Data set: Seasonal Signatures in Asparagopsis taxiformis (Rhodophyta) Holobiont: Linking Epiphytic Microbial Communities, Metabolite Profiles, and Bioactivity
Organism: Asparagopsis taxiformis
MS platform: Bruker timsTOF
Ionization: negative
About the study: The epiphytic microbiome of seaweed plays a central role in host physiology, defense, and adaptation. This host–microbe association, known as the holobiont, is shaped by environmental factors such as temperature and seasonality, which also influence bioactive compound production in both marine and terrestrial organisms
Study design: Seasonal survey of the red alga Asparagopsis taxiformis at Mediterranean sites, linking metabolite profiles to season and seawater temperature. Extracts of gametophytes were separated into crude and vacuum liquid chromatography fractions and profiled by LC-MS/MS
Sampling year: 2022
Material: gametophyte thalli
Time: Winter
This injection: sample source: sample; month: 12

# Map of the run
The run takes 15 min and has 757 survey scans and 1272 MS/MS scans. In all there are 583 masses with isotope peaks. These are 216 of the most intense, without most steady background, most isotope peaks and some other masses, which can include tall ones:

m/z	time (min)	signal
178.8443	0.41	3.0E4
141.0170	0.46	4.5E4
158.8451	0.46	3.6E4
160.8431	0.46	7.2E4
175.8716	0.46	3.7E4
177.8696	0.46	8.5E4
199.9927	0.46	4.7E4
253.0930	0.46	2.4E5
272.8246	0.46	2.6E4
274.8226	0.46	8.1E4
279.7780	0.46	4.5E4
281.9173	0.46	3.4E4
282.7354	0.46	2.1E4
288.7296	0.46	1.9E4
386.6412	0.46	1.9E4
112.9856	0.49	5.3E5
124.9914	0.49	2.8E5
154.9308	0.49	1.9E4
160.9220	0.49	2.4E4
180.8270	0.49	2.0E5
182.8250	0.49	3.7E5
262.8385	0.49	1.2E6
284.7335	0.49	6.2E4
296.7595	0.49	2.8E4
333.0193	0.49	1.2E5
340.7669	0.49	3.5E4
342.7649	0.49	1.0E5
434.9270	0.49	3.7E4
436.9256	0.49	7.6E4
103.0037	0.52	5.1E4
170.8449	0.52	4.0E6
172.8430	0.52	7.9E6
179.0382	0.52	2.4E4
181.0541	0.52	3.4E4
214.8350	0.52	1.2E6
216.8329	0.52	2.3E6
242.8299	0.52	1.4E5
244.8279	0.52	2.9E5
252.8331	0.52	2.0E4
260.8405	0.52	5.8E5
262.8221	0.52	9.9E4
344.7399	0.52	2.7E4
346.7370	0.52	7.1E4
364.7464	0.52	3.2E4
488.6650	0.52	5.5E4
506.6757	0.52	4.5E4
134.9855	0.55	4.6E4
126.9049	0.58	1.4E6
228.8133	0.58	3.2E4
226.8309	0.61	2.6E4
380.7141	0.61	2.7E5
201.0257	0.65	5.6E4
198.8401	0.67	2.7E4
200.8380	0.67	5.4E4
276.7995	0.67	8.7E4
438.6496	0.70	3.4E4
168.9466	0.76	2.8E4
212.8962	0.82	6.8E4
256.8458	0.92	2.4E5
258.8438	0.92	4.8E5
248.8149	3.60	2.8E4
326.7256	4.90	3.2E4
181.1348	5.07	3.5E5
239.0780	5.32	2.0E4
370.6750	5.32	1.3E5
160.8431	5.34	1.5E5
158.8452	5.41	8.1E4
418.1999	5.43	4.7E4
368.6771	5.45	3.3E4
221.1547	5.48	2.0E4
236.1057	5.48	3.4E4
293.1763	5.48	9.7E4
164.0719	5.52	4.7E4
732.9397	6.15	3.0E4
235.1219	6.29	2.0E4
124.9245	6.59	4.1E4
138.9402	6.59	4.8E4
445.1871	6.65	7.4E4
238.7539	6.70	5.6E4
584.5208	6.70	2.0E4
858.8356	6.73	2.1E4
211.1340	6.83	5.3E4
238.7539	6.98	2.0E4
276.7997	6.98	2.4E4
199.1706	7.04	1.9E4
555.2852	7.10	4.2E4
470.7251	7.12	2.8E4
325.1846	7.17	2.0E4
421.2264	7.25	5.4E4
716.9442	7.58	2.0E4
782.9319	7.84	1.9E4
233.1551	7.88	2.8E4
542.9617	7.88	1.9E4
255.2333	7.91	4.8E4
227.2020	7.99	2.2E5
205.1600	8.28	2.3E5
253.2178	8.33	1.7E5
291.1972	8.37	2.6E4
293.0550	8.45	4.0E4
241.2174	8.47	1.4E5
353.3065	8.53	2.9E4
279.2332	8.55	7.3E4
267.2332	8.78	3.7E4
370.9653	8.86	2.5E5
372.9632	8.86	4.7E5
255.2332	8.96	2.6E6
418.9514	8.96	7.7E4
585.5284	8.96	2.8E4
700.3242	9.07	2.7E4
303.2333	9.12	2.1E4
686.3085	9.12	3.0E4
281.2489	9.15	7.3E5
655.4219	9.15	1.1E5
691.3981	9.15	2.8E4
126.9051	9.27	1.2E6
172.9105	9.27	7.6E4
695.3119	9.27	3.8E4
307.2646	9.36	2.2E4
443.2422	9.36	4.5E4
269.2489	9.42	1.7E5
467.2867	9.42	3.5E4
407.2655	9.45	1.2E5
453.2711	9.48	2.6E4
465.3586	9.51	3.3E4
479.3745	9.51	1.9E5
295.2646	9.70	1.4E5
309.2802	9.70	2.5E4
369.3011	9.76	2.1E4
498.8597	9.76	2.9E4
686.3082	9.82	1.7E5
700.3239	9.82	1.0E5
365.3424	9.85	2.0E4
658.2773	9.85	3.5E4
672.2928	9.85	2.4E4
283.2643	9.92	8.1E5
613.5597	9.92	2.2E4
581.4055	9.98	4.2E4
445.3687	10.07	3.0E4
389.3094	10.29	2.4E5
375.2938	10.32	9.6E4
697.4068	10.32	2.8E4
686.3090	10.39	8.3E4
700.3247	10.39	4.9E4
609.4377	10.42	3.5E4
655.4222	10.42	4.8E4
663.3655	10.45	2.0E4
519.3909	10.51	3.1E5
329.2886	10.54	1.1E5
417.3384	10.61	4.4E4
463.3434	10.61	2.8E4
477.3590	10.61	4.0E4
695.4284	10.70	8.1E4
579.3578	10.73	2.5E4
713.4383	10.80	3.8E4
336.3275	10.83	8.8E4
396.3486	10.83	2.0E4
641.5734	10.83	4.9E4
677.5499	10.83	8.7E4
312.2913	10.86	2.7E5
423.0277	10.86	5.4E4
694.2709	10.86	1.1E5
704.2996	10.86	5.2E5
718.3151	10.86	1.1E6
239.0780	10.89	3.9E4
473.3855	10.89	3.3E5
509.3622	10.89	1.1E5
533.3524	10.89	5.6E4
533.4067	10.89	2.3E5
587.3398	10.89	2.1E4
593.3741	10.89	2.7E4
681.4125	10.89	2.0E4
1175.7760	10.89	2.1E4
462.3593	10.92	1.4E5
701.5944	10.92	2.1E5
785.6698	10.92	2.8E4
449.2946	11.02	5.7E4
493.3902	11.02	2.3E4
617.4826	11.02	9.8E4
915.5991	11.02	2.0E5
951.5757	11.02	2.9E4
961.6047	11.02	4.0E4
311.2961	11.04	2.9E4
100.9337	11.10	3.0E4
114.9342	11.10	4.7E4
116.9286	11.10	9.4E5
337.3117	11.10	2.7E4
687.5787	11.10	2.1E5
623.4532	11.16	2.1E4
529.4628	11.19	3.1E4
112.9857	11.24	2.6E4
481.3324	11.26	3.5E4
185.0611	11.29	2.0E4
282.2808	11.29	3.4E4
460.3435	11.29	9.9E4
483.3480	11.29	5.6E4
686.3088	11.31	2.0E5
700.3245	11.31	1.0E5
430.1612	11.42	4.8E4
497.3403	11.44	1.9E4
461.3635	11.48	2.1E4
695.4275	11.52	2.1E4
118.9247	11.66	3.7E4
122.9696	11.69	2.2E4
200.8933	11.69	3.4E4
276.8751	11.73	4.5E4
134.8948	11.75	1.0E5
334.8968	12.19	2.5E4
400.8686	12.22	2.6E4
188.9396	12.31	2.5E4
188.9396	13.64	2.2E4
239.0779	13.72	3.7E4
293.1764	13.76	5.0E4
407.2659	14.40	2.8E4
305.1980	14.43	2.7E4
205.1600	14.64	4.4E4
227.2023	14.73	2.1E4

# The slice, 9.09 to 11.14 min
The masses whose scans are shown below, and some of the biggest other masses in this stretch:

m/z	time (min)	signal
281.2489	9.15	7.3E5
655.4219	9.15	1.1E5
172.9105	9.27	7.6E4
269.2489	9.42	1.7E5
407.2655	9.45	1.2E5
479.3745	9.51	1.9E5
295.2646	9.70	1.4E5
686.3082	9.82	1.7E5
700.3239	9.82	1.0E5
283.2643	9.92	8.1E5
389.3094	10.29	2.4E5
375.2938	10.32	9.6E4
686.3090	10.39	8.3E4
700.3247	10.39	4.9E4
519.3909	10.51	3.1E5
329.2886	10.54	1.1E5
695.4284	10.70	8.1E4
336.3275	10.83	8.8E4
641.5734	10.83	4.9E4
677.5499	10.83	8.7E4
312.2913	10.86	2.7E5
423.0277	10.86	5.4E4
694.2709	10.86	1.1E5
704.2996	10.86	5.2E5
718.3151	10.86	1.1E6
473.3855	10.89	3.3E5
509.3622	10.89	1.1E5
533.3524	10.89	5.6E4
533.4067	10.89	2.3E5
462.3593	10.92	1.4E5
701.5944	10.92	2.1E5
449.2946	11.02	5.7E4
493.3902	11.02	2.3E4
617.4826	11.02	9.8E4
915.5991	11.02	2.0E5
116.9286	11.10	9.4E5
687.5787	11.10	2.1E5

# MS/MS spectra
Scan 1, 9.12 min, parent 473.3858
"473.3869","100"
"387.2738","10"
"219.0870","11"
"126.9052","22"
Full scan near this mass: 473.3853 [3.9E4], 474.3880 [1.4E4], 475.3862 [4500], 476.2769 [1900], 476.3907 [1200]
Ion formula probably C27H53O6-. This ion alone may not settle the call.
Peaks:
  219.0870: C9H15O6-
  387.2738: C21H39O6- loss of C6H14
  473.3869: precursor

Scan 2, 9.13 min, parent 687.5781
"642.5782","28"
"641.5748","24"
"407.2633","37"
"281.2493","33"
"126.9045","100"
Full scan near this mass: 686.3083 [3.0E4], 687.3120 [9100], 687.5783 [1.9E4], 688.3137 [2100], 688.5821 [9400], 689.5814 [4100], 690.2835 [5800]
Likely inorganic or metal-containing ion.

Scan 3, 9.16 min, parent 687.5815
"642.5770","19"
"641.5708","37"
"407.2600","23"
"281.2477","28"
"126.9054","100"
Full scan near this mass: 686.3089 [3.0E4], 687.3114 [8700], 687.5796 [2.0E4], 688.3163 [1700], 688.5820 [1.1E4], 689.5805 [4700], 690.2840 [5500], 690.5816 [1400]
Ion formula probably C40H79O8-. A better scan would help confirm this. Much of the strong signal is not assigned to this ion.

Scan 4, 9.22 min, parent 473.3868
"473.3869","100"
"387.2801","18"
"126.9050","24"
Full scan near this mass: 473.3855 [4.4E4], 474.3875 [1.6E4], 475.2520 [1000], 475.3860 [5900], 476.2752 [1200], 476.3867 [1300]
Ion formula probably C27H53O6-. This ion alone may not settle the call.

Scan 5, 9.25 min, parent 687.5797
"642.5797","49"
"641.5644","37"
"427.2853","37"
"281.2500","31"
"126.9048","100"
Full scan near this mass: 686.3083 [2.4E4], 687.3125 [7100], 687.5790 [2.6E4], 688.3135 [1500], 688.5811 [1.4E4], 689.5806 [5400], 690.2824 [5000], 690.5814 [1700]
Ion formula probably C40H79O8-. A better scan would help confirm this. Much of the strong signal is not assigned to this ion.

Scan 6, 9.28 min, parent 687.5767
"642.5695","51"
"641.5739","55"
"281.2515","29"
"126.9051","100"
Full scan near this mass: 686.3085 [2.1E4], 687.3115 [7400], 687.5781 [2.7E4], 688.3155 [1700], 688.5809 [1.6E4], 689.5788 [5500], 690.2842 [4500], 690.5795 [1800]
Ion formula probably C40H79O8-. A better scan would help confirm this. Much of the strong signal is not assigned to this ion.

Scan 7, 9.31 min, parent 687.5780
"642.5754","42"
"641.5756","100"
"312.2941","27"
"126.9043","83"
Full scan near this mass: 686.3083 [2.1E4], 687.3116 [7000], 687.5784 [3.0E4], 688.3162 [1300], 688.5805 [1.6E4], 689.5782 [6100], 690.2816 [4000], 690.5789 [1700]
Ion formula probably C40H79O8-. A better scan would help confirm this.

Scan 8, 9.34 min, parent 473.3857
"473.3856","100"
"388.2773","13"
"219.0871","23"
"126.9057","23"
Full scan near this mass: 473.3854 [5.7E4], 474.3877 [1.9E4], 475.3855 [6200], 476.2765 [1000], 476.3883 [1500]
Ion formula probably C27H53O6-. This ion alone may not settle the call.

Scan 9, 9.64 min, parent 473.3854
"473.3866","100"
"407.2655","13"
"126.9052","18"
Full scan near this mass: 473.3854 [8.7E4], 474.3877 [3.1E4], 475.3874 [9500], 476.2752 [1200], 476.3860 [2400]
Ion formula probably C27H53O6-. This ion alone may not settle the call.

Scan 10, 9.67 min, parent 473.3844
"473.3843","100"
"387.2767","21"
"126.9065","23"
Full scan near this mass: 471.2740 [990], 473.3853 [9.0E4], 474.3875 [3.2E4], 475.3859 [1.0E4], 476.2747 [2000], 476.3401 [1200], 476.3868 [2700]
Ion formula probably C27H53O6-. This ion alone may not settle the call.

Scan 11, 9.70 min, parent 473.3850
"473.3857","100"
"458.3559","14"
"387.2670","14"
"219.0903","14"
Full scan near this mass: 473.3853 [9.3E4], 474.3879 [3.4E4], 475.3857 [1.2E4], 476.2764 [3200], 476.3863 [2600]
Ion formula probably C27H53O6-. This ion alone may not settle the call.

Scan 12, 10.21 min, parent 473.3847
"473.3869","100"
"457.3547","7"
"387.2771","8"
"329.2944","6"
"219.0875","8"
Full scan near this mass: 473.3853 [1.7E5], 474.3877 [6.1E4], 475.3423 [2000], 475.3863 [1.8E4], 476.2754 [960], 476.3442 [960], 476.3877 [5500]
Ion formula probably C27H53O6-. This ion alone may not settle the call.
Peaks:
  219.0875: C9H15O6-
  457.3547: C26H49O6- loss of CH4
  473.3869: precursor

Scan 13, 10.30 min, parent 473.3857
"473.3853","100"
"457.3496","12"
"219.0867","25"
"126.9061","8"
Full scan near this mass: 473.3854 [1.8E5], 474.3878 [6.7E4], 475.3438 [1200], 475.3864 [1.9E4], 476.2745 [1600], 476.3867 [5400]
Ion formula probably C27H53O6-. A better scan would help confirm this.
Peaks:
  219.0867: C9H15O6-
  473.3853: precursor

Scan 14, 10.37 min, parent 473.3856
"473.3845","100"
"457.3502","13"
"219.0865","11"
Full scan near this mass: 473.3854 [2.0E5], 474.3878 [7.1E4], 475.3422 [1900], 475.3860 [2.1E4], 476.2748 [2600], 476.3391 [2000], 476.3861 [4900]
Ion formula probably C27H53O6-. A better scan would help confirm this.

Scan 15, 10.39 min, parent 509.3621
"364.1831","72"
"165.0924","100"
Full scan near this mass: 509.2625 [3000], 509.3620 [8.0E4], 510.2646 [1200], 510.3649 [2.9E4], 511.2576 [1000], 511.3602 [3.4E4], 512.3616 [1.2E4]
Ion formula probably C27H54ClO6-. This ion alone may not settle the call.
Peaks:
  165.0924: C10H13O2-

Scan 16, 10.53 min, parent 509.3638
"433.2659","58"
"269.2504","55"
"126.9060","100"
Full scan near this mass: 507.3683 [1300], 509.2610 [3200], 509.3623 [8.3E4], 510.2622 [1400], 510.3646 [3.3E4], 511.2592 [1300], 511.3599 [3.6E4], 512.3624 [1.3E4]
Ion formula probably C33H49O4-. A better scan would help confirm this. Much of the strong signal is not assigned to this ion.

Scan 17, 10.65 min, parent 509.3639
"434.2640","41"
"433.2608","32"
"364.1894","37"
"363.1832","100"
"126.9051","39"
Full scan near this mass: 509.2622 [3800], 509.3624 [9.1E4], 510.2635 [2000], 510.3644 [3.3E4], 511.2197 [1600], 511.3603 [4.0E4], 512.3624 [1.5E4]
Ion formula probably C33H49O4-. A better scan would help confirm this. Much of the strong signal is not assigned to this ion.

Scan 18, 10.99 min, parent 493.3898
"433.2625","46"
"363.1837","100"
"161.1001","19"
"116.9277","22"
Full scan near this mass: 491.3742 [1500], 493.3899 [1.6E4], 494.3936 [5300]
Ion formula probably C30H53O5-. This ion alone may not settle the call. Much of the strong signal is not assigned to this ion.

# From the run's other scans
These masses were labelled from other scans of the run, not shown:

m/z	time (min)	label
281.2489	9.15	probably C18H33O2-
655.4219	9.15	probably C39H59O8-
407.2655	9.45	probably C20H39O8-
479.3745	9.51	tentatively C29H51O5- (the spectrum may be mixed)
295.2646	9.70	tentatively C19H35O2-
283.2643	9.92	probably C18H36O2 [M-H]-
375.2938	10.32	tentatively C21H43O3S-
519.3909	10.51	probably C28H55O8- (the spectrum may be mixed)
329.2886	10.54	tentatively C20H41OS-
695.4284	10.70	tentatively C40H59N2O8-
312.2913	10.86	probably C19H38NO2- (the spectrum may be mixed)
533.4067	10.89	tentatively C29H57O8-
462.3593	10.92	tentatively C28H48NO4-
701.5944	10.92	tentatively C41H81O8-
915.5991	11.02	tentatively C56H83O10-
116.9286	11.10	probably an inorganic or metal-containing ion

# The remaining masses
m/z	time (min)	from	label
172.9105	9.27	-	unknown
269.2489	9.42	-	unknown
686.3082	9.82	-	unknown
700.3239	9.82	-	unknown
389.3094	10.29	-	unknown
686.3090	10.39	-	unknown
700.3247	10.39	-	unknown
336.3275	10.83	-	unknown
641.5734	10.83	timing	probably [M-H]- of the molecule that gives 701.5944 (tentatively C39H78O6)
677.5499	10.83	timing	probably [M+Cl]- of the molecule that gives 701.5944 (tentatively C39H78O6)
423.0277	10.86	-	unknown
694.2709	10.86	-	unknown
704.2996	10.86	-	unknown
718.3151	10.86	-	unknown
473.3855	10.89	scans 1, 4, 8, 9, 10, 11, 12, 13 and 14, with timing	probably [M-H]- of the molecule that gives 533.4067 (tentatively C27H54O6)
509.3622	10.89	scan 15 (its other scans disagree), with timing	probably [M+Cl]- of the molecule that gives 533.4067 (tentatively C27H54O6)
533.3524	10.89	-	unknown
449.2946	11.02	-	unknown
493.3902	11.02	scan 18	tentatively C30H53O5- (the spectrum may be mixed)
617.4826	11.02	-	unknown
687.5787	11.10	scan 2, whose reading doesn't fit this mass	unknown

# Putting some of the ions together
- At 10.89 min, 3 masses probably come from one molecule, C27H54O6: 533.4067 [M+CH3COO]-, 473.3855 [M-H]- and 509.3622 [M+Cl]-.
- At 10.92 min, 3 masses probably come from one molecule, C39H78O6: 701.5944 [M+CH3COO]-, 641.5734 [M-H]- and 677.5499 [M+Cl]-.